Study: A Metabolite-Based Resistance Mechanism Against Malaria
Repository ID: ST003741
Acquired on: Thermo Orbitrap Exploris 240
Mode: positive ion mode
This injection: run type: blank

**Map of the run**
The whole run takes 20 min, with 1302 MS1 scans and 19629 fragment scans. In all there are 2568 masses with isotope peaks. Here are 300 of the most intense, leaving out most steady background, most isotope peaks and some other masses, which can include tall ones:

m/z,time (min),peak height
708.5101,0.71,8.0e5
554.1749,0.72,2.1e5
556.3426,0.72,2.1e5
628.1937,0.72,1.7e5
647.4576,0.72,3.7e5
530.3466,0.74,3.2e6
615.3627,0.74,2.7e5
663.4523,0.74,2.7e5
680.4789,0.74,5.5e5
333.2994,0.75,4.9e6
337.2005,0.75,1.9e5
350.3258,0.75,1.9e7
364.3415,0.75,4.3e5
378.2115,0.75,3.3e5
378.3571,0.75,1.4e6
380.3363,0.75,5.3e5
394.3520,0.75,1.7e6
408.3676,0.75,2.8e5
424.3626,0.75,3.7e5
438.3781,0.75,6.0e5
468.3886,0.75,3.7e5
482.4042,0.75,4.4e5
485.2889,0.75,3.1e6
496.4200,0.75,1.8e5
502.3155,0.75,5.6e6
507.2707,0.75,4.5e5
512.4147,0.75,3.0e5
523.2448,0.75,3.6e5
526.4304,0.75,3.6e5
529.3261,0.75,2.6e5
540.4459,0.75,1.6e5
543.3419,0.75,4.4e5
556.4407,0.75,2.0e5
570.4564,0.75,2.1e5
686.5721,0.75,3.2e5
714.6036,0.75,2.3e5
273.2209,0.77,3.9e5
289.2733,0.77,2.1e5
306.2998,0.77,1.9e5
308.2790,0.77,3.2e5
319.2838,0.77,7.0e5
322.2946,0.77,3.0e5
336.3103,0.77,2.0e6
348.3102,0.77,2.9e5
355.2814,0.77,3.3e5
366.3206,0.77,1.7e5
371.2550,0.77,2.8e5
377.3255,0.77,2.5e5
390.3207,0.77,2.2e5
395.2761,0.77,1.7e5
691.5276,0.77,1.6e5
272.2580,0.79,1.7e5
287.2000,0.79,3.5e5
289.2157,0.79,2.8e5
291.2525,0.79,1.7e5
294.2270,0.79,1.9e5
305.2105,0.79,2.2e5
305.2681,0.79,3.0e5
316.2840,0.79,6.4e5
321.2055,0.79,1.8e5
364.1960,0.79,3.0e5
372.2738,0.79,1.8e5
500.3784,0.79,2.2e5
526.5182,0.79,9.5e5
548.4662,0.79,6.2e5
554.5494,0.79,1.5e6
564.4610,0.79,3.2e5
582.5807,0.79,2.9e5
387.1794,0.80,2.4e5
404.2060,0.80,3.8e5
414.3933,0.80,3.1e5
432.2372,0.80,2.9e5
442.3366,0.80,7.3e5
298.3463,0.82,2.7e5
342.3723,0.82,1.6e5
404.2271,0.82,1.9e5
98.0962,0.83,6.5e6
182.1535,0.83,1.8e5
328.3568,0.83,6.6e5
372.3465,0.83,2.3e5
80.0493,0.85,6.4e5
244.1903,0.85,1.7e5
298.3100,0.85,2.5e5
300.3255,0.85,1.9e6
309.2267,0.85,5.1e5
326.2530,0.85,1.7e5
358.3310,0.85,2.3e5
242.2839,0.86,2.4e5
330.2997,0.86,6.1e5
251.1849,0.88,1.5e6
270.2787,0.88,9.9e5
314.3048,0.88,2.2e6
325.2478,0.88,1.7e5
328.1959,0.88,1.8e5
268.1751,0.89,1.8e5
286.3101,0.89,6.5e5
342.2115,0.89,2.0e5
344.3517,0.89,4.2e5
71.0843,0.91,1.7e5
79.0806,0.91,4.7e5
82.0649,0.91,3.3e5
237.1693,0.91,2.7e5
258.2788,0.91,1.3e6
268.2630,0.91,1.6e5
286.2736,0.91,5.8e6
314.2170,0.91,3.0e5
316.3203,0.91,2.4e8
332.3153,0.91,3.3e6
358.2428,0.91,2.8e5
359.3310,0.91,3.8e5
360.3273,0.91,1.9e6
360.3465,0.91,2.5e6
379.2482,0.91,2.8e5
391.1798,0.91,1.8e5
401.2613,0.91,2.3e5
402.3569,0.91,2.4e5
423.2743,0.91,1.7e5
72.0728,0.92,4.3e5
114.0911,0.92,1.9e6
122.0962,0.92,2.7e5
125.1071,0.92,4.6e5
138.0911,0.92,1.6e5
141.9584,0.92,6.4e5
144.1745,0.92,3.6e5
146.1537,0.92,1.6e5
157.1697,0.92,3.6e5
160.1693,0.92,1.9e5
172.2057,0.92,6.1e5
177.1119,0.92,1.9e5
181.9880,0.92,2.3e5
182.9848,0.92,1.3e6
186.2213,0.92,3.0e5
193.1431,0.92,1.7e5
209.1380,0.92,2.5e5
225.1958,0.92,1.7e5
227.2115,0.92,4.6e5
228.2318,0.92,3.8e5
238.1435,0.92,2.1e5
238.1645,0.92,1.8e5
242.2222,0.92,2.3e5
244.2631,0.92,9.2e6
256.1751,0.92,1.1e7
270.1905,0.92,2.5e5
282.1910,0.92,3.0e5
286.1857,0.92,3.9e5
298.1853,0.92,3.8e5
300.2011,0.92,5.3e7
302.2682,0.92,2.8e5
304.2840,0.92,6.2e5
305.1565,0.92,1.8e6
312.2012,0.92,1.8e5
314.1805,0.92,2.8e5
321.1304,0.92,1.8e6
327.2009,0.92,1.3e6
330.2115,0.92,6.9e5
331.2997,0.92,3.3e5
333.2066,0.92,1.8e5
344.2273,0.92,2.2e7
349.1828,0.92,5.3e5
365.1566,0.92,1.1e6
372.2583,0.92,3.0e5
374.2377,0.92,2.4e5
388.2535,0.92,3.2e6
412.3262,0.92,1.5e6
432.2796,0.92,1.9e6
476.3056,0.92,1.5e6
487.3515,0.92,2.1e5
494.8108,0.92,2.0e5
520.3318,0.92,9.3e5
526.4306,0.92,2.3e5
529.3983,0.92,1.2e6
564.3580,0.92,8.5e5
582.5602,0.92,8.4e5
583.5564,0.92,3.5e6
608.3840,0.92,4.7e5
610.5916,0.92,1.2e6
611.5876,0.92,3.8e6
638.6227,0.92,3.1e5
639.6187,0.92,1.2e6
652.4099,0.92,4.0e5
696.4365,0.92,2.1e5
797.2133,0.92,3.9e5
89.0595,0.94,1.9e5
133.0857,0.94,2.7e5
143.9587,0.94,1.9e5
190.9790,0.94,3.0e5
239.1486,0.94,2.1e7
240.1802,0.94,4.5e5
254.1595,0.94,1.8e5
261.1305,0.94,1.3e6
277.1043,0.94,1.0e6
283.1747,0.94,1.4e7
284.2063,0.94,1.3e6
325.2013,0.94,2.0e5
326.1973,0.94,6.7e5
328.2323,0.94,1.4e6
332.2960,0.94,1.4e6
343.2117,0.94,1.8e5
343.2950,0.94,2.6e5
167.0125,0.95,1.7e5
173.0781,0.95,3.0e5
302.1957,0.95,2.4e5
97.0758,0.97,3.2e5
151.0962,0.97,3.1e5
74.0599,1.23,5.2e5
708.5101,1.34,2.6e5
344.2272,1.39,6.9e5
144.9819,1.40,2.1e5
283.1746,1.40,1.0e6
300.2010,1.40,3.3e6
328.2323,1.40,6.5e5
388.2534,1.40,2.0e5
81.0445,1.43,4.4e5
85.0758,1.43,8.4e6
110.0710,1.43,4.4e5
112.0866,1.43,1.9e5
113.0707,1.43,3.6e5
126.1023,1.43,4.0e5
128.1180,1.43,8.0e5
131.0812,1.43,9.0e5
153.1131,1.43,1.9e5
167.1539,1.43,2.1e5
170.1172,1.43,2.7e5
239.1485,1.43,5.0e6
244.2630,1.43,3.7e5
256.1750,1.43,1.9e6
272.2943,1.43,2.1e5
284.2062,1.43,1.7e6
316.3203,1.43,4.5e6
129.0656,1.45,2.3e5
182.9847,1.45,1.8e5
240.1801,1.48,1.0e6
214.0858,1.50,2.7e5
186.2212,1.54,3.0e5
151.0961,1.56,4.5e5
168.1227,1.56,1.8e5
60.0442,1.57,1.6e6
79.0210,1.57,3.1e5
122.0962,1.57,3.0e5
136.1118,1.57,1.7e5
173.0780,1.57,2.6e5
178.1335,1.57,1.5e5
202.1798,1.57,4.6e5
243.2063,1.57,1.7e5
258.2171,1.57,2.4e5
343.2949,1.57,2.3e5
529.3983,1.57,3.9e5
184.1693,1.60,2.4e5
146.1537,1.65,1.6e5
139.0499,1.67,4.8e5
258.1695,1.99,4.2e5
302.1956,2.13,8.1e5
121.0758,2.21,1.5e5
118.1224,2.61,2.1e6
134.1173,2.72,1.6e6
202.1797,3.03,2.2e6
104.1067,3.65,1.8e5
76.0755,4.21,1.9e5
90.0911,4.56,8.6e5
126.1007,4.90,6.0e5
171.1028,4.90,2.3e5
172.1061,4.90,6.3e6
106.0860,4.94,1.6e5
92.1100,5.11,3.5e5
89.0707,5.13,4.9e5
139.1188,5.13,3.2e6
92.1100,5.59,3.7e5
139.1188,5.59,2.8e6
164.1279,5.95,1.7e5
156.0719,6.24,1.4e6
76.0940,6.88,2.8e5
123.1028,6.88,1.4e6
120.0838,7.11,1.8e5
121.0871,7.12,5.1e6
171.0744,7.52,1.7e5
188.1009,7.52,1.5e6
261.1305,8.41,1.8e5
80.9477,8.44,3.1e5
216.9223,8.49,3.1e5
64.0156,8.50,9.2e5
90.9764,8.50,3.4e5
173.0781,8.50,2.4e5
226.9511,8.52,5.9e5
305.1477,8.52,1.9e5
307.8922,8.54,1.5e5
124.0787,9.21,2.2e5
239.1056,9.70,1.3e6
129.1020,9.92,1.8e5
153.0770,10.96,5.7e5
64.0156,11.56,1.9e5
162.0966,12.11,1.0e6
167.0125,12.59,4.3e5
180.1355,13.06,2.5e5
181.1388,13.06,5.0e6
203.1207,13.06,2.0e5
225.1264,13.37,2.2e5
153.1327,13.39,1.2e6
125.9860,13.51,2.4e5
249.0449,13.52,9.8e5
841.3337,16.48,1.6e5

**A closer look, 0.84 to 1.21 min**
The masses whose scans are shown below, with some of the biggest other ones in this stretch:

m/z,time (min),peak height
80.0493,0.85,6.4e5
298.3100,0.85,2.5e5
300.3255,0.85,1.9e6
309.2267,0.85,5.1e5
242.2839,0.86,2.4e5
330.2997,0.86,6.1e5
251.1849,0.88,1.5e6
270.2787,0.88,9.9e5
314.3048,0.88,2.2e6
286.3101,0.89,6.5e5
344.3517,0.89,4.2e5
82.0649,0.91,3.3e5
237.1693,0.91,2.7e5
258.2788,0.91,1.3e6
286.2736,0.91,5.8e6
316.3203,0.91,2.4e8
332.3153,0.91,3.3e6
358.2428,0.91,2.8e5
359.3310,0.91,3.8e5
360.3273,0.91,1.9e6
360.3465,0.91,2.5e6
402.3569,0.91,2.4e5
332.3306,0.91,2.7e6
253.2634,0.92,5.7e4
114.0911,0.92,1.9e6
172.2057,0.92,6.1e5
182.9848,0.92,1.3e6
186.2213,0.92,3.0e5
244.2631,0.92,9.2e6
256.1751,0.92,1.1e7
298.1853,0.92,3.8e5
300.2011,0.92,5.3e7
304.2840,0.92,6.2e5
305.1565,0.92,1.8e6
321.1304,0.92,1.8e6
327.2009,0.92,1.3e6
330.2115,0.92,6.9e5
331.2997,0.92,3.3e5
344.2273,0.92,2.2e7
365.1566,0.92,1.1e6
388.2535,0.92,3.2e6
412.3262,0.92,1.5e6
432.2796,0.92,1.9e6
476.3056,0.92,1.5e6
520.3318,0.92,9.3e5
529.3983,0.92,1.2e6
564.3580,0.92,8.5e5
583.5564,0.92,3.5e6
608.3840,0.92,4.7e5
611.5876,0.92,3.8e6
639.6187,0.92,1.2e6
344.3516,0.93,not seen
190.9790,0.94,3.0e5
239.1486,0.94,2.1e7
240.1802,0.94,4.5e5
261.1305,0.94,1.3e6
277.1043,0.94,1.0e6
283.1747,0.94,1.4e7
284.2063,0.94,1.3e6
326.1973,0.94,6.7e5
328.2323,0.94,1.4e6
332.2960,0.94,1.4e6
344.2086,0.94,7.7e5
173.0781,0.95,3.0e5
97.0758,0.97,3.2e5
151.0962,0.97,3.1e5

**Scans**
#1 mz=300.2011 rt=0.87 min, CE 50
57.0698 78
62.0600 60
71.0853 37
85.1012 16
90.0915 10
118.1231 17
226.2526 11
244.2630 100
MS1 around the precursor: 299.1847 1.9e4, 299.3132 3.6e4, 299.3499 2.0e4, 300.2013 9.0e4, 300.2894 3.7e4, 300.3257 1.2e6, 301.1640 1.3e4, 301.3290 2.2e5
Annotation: The ion is C12H30NO7+. Confidence 0.98. Likely class: Organooxygen compounds. This scan alone may not settle the call. The spectrum may be mixed.
Peak assignments:
85.1012 C6H13+
71.0853 C5H11+
57.0698 C4H9+

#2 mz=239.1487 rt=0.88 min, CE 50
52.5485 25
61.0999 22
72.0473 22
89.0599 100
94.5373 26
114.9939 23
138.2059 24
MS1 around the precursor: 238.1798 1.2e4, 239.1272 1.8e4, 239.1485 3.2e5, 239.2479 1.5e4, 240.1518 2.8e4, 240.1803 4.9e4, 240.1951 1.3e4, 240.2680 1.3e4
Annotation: The ion is C10H23O6+. Some main peaks are unassigned, so the spectrum may be mixed.

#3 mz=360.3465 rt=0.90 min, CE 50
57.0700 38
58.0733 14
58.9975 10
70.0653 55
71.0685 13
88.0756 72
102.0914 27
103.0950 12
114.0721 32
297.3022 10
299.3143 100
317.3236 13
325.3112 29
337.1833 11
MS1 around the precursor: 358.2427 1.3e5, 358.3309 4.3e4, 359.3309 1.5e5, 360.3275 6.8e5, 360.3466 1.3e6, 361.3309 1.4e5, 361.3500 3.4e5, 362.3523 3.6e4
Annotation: The ion is C21H46NO3+.

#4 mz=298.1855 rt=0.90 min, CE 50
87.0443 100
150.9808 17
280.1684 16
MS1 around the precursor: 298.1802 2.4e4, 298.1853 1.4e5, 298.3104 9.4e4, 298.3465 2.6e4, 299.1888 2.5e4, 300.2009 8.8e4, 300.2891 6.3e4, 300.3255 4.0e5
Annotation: Ion C12H28NO7+, likely [M+NH4]+ of C12H24O7; structure open. This scan alone may not settle the call. Confidence 0.92. The spectrum may be mixed.
Chance of each structure for C12H24O7 [M+NH4]+:
O=CCOCCOCCOCCOCCOCCO, p=0.17
1,4,7,10,13,16-hexaoxacyclooctadecan-2-ol, OC1COCCOCCOCCOCCOCCO1, p=0.06
something else, p=0.77
Peak assignments:
87.0443 C4H7O2+

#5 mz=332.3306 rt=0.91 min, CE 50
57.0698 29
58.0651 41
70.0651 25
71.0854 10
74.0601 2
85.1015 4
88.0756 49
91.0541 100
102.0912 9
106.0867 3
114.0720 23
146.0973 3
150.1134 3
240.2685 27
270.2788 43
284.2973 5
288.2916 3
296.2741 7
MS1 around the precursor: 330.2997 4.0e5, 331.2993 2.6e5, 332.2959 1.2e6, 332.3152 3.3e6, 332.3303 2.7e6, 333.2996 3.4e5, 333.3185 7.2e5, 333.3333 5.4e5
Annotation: Not annotated. The spectrum may be mixed.

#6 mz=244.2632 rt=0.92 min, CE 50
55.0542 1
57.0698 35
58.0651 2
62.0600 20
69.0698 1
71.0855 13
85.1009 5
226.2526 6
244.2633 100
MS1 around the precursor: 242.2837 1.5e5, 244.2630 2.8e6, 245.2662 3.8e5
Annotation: The ion is C15H34NO+. Confidence 1.00.
Peak assignments:
244.2633 precursor
226.2526 C15H32N+ (loss of H2O)
85.1009 C6H13+
71.0855 C5H11+
62.0600 C2H8NO+
58.0651 C3H8N+
57.0698 C4H9+

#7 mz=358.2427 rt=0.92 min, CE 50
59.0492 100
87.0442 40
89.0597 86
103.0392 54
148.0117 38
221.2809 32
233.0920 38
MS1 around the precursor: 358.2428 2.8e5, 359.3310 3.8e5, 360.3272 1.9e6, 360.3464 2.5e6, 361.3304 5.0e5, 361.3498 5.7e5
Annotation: Tentatively COCCOCCOCCOCCOCCOCCOCCO (C15H32O8, [M+NH4]+). This scan alone may not settle the call. Confidence 0.58.
Chance of each structure for C15H32O8 [M+NH4]+:
COCCOCCOCCOCCOCCOCCOCCO, p=0.58
something else, p=0.42
Peak assignments:
103.0392 C4H7O3+
89.0597 C4H9O2+
87.0442 C4H7O2+
59.0492 C3H7O+

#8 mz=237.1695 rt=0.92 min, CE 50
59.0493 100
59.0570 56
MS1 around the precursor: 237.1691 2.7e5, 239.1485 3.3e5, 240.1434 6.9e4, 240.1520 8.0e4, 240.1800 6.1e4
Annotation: Ion C11H25O5+, likely [M+H]+ of C11H24O5; structure open. Confidence 0.92. Likely class: Organooxygen compounds. This scan alone may not settle the call.
Peak assignments:
59.0493 C3H7O+

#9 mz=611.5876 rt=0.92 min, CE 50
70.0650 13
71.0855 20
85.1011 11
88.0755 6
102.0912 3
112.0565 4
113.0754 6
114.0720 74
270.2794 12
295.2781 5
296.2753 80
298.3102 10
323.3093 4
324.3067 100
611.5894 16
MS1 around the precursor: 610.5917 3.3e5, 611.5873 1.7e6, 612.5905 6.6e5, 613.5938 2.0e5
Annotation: Unknown.

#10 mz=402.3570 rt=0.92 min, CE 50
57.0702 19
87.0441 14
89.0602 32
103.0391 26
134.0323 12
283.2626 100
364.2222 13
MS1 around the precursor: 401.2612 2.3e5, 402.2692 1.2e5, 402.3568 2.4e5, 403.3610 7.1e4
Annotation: Ion formula probably C23H48NO4+. Confidence 0.64.
Peak assignments:
283.2626 C18H35O2+
103.0391 C4H7O3+
87.0441 C4H7O2+
57.0702 C4H9+

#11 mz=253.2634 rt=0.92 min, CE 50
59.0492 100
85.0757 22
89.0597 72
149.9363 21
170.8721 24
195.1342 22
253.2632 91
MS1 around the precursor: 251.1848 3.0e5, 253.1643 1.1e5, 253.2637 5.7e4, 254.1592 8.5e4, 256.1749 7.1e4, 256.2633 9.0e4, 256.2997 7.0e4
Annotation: Unknown. The spectrum may be mixed.

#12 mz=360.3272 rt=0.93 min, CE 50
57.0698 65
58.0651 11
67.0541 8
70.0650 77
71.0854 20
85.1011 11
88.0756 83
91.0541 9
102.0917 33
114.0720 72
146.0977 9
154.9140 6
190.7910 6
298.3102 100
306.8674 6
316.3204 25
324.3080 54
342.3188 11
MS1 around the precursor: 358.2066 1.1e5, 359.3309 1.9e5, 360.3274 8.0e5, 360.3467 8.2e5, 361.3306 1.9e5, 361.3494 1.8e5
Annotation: Not annotated. The spectrum may be mixed.

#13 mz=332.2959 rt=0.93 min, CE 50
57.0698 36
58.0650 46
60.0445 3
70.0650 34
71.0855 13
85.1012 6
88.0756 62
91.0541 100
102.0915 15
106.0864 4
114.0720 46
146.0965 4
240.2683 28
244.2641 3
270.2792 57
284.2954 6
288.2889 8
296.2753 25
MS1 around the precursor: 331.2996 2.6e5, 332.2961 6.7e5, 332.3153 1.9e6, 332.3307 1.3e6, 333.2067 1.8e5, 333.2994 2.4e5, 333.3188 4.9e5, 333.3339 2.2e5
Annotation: No annotation. The spectrum may be mixed.

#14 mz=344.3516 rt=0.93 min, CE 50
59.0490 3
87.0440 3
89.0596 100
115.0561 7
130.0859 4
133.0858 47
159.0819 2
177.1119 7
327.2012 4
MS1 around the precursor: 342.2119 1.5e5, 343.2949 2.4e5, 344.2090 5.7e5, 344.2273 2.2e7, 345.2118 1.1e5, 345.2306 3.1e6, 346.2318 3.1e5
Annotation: The ion is C21H46NO2+. This scan alone may not settle the call. Confidence 0.98.
Chance of each structure for C21H45NO2 [M+H]+:
2-[heptadecyl(2-hydroxyethyl)amino]ethanol, CCCCCCCCCCCCCCCCCN(CCO)CCO, p=0.29
something else, p=0.71

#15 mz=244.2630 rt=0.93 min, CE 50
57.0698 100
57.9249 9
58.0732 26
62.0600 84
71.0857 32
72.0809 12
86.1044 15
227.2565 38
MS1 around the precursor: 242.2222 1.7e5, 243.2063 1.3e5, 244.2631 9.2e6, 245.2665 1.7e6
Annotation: Ion C15H34NO+, likely [M+H]+ of C15H33NO; structure open. Confidence 0.90.
Chance of each structure for C15H33NO [M+H]+:
2-(tridecan-2-ylamino)ethanol, CCCCCCCCCCCC(C)NCCO, p=0.31
something else, p=0.69
Peak assignments:
72.0809 C4H10N+
71.0857 C5H11+
62.0600 C2H8NO+
57.0698 C4H9+

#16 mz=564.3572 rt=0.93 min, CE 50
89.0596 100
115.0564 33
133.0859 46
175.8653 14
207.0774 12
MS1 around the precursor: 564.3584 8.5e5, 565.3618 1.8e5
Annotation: [M+NH4]+ of C24H50O13; a weak lead is dodecaethylene glycol, OCCOCCOCCOCCOCCOCCOCCOCCOCCOCCOCCOCCO or something close to it. Confidence 0.64.
Chance of each structure for C24H50O13 [M+NH4]+:
dodecaethylene glycol, OCCOCCOCCOCCOCCOCCOCCOCCOCCOCCOCCOCCO, p=0.41
something else, p=0.59
Peak assignments:
133.0859 C6H13O3+
89.0596 C4H9O2+

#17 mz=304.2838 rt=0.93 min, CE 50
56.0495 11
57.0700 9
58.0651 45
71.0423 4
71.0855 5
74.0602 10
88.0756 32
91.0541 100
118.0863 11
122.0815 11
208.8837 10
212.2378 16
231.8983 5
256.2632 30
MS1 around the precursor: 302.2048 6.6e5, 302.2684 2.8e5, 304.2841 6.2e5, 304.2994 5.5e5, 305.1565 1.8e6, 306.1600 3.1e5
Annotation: Ranked ion formulas (unconfirmed): C17H38NO3+, score 0.86. If C17H38NO3+: assigned ions: 256.2632 C16H34NO+, 212.2378 C14H30N+, 122.0815 C4H12NO3+, 118.0863 C5H12NO2+, 91.0541 C7H7+, 88.0756 C4H10NO+, 74.0602 C3H8NO+, 71.0855 C5H11+, 58.0651 C3H8N+, 57.0700 C4H9+, 56.0495 C3H6N+.

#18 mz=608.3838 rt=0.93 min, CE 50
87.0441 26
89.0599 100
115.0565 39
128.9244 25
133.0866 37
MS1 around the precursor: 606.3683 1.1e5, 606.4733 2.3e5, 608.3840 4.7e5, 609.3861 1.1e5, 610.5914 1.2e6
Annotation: Tentatively HO-PEG13-OH, OCCOCCOCCOCCOCCOCCOCCOCCOCCOCCOCCOCCOCCO (C26H54O14, [M+NH4]+). Confidence 0.65. Likely class: Organooxygen compounds.
Chance of each structure for C26H54O14 [M+NH4]+:
HO-PEG13-OH, OCCOCCOCCOCCOCCOCCOCCOCCOCCOCCOCCOCCOCCO, p=0.65
something else, p=0.35
Peak assignments:
133.0866 C6H13O3+
89.0599 C4H9O2+
87.0441 C4H7O2+

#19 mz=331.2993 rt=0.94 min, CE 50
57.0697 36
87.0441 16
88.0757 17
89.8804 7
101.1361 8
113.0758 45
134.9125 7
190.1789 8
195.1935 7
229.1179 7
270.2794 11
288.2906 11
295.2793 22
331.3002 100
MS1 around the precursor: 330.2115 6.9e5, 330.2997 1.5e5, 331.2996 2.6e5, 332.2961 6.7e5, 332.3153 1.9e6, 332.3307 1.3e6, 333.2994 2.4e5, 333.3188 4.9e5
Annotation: Precursor loses 2 H2O to 295.2793.

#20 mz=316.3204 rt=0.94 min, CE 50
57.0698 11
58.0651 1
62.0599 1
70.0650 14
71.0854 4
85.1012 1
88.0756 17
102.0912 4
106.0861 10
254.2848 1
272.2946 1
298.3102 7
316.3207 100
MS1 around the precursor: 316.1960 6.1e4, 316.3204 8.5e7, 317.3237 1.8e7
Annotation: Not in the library, but it fragments like Lauryldiethanolamine (CCCCCCCCCCCCN(CCO)CCO) offset by +42.0470 = +C3H6. Formula C19H41NO2, [M+H]+. Reads as C3H6 more (longer chain).
Peak assignments:
316.3207 precursor
298.3102 C19H40NO+ (loss of H2O)
272.2946 C17H38NO+ (loss of C2H4O)
254.2848 C17H36N+ (loss of C2H6O2)
106.0861 C4H12NO2+
102.0912 C5H12NO+
88.0756 C4H10NO+
85.1012 C6H13+
71.0854 C5H11+
70.0650 C4H8N+
62.0599 C2H8NO+
58.0651 C3H8N+
57.0698 C4H9+

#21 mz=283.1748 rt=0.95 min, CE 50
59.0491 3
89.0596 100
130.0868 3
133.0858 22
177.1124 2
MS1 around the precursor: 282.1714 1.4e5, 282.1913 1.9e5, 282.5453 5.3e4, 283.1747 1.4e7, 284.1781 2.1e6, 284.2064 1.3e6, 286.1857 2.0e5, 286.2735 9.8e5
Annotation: Comes out with scan 1, and the two masses fit one molecule, C12H26O7, as [M+NH4]+ there and [M+H]+ here. That would make the ion C12H27O7+.
Peak assignments:
133.0858 C6H13O3+
89.0596 C4H9O2+

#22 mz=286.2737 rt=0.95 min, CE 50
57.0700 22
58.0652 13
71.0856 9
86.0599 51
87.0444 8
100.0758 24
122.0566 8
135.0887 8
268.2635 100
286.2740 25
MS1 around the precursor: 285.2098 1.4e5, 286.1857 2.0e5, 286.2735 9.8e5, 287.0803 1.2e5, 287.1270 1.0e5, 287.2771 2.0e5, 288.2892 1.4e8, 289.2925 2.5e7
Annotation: Ion C17H36NO2+, likely [M+H]+ of C17H35NO2; structure open. Confidence 0.88.
Peak assignments:
286.2740 precursor
268.2635 C17H34NO+ (loss of H2O)
100.0758 C5H10NO+
87.0444 C4H7O2+
86.0599 C4H8NO+
71.0856 C5H11+
58.0652 C3H8N+
57.0700 C4H9+

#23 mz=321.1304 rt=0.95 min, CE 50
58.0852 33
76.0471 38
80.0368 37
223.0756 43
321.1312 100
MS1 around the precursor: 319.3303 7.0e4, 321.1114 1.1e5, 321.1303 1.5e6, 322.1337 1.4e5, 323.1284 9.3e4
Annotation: Appears at about the same time as scan 1, and together they fit one molecule, C12H26O7, as [M+NH4]+ there and [M+K]+ here. So this ion is probably C12H26KO7+.

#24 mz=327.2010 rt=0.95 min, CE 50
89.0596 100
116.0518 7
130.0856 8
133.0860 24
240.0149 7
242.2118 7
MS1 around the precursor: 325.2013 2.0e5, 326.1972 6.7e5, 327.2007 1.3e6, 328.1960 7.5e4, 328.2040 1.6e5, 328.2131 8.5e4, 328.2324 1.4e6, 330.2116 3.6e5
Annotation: [M+H]+ of C14H30O8: heptaethylene glycol, OCCOCCOCCOCCOCCOCCOCCO. Confidence 0.94. Likely class: Organooxygen compounds.
Chance of each structure for C14H30O8 [M+H]+:
heptaethylene glycol, OCCOCCOCCOCCOCCOCCOCCO, p=0.94
something else, p=0.06
Peak assignments:
133.0860 C6H13O3+
89.0596 C4H9O2+

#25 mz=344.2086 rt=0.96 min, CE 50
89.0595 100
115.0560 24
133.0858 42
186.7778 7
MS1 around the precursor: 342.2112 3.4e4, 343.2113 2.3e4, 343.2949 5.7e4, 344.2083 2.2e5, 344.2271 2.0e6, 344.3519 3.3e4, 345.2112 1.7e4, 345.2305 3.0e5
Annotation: Ion formula probably C14H32NO8+. What was isolated is the M+2 isotope of that ion. Confidence 0.88. The spectrum may be mixed.

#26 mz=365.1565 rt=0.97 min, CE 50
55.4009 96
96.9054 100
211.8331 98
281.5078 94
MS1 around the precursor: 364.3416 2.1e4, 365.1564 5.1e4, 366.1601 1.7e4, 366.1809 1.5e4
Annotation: Elutes with scan 24, and the two masses fit one molecule, C14H30O8, as [M+H]+ there and [M+K]+ here. That would make the ion C14H30KO8+.

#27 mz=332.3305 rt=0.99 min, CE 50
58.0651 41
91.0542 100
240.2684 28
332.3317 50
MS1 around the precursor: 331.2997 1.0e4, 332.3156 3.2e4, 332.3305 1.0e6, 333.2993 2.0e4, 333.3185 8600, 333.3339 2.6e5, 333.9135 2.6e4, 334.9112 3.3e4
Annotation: [M]+ of C23H42N: Benzyl-dimethyl-tetradecylammonium, CCCCCCCCCCCCCC[N+](C)(C)Cc1ccccc1, or an isomer much like it. Confidence 0.97. Likely class: Benzene and substituted derivatives.
Peak assignments:
332.3317 precursor
240.2684 C16H34N+ (loss of C7H8)
91.0542 C7H7+
58.0651 C3H8N+

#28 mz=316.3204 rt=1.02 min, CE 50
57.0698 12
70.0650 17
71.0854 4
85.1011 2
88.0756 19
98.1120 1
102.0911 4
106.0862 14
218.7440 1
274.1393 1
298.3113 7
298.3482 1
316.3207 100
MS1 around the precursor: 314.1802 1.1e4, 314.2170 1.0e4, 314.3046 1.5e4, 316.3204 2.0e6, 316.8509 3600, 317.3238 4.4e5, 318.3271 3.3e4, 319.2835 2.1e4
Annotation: The ion is C19H42NO2+. Confidence 1.00.
Peak assignments:
316.3207 precursor
85.1011 C6H13+
71.0854 C5H11+
57.0698 C4H9+

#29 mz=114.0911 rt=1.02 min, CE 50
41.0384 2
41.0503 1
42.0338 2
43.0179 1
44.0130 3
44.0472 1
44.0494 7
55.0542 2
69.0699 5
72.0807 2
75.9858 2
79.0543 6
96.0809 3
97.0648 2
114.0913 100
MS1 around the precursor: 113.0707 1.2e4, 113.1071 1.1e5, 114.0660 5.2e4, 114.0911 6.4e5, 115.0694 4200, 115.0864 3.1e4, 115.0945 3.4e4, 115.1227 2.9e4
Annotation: [M+H]+ of C6H11NO: Caprolactam, OC1=NCCCCC1. Confidence 0.95. Likely class: Lactams.
Chance of each structure for C6H11NO [M+H]+:
Caprolactam, OC1=NCCCCC1, p=0.95
something else, p=0.05
Peak assignments:
114.0913 precursor
97.0648 C6H9O+ (loss of NH3)
96.0809 C6H10N+ (loss of H2O)
79.0543 C6H7+ (loss of H2O + NH3)
72.0807 C4H10N+ (loss of C2H2O)
69.0699 C5H9+ (loss of CH3NO)
55.0542 C4H7+ (loss of C2H5NO)
44.0494 C2H6N+ (loss of C4H6O)
44.0130 CH2NO+ (loss of C5H10)
43.0179 C2H3O+ (loss of C4H9N)
42.0338 C2H4N+ (loss of C4H8O)
41.0384 C3H5+ (loss of C3H7NO)

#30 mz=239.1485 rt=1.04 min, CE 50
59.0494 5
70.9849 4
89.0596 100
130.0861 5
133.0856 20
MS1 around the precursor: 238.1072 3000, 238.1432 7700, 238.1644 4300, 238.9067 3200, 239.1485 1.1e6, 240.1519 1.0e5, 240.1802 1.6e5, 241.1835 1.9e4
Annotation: Ion C10H23O6+, likely [M+H]+ of C10H22O6; structure open. Confidence 0.90.
Chance of each structure for C10H22O6 [M+H]+:
pentaethylene glycol, OCCOCCOCCOCCOCCO, p=0.36
something else, p=0.64
Peak assignments:
133.0856 C6H13O3+
89.0596 C4H9O2+
59.0494 C3H7O+

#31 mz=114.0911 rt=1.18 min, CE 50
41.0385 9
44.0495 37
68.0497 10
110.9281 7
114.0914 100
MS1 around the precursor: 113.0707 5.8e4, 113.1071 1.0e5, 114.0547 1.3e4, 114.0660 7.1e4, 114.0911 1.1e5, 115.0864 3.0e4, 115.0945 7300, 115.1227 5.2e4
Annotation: The ion is C6H12NO+. Confidence 0.97.
Peak assignments:
114.0914 precursor
68.0497 C4H6N+ (loss of C2H6O)
44.0495 C2H6N+ (loss of C4H6O)
41.0385 C3H5+ (loss of C3H7NO)

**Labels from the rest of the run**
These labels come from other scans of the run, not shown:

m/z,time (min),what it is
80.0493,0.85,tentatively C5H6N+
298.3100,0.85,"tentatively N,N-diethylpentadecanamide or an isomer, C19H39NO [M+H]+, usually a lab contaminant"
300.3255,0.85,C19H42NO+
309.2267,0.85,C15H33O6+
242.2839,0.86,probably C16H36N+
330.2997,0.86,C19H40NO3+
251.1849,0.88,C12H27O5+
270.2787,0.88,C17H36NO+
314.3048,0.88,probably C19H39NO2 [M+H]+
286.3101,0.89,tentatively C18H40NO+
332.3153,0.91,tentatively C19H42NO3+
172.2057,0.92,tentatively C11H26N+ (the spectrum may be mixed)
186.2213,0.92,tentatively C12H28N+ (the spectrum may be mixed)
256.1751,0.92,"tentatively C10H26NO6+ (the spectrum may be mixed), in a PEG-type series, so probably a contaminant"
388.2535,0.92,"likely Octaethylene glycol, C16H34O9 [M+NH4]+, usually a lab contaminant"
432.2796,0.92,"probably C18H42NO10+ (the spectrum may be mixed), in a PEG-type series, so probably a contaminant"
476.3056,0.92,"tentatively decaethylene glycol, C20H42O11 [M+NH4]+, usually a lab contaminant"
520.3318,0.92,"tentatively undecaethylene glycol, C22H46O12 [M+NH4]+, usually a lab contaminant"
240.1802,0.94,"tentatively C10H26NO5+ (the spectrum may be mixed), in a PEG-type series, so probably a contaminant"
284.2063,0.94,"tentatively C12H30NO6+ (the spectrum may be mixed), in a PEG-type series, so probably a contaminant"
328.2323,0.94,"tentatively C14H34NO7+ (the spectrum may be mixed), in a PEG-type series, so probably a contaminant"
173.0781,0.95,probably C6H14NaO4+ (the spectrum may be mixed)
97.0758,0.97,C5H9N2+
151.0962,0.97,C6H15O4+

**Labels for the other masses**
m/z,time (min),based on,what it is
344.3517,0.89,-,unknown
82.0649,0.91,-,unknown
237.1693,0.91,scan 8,probably C11H24O5 [M+H]+
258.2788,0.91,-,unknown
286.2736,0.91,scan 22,probably C17H35NO2 [M+H]+
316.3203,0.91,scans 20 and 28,probably C19H41NO2 [M+H]+
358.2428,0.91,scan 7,"tentatively COCCOCCOCCOCCOCCOCCOCCO, C15H32O8 [M+NH4]+, usually a lab contaminant"
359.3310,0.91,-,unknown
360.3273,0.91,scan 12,unknown
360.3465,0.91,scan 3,probably C21H46NO3+
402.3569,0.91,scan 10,tentatively C23H48NO4+
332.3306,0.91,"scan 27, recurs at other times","Benzyl-dimethyl-tetradecylammonium or an isomer, C23H42N [M]+, usually a lab contaminant (perhaps background, or a peak's tail)"
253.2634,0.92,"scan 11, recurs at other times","unknown (perhaps background, or a peak's tail)"
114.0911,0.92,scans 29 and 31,"Caprolactam, C6H11NO [M+H]+, usually a lab contaminant"
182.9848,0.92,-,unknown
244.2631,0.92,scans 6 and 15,probably C15H33NO [M+H]+
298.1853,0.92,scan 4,"probably C12H24O7 [M+NH4]+ (the spectrum may be mixed), in a PEG-type series, so probably a contaminant"
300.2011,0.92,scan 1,"probably C12H30NO7+ (the spectrum may be mixed), which with 283.1747, 305.1565 and 321.1304 fits [M+NH4]+ of C12H26O7, in a PEG-type series, so probably a contaminant"
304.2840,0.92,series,"likely a PEG-type polymer or detergent, in a series 44.026 Da apart in neutral mass"
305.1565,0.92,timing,"probably [M+Na]+ of the molecule that gives 300.2011 (C12H26O7), in a PEG-type series, so probably a contaminant"
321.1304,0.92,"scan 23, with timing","probably [M+K]+ of the molecule that gives 300.2011 (C12H26O7), in a PEG-type series, so probably a contaminant"
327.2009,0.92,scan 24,"heptaethylene glycol, C14H30O8 [M+H]+, usually a lab contaminant"
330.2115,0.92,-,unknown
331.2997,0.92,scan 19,unknown
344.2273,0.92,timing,"probably [M+NH4]+ of the molecule that gives 327.2009 (heptaethylene glycol), usually a lab contaminant"
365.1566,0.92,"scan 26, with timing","probably [M+K]+ of the molecule that gives 327.2009 (heptaethylene glycol), usually a lab contaminant"
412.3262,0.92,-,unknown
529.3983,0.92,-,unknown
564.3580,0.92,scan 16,"tentatively dodecaethylene glycol or an isomer, C24H50O13 [M+NH4]+, usually a lab contaminant"
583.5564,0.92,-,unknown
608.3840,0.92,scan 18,"tentatively HO-PEG13-OH, C26H54O14 [M+NH4]+, usually a lab contaminant"
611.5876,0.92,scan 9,unknown
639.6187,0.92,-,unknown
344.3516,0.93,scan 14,"probably C21H46NO2+ (not in the survey scan, so doubtful)"
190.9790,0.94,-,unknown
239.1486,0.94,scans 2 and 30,probably C10H22O6 [M+H]+
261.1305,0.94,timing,probably [M+Na]+ of the molecule that gives 239.1486 (C10H22O6)
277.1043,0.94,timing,probably [M+K]+ of the molecule that gives 239.1486 (C10H22O6)
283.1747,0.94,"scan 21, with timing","probably [M+H]+ of the molecule that gives 300.2011 (C12H26O7), in a PEG-type series, so probably a contaminant"
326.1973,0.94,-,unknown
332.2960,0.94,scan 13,unknown
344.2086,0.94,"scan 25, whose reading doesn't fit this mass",unknown

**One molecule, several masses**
- At 0.92 min, 3 masses probably come from one molecule, heptaethylene glycol (C14H30O8), usually a lab contaminant: 327.2009 [M+H]+, 344.2273 [M+NH4]+ and 365.1566 [M+K]+.
- At 0.92 min, 4 masses probably come from one molecule, C12H26O7, in a PEG-type series, so probably a contaminant: 300.2011 [M+NH4]+, 283.1747 [M+H]+, 305.1565 [M+Na]+ and 321.1304 [M+K]+.
- At 0.94 min, 3 masses probably come from one molecule, C10H22O6: 239.1486 [M+H]+, 261.1305 [M+Na]+ and 277.1043 [M+K]+.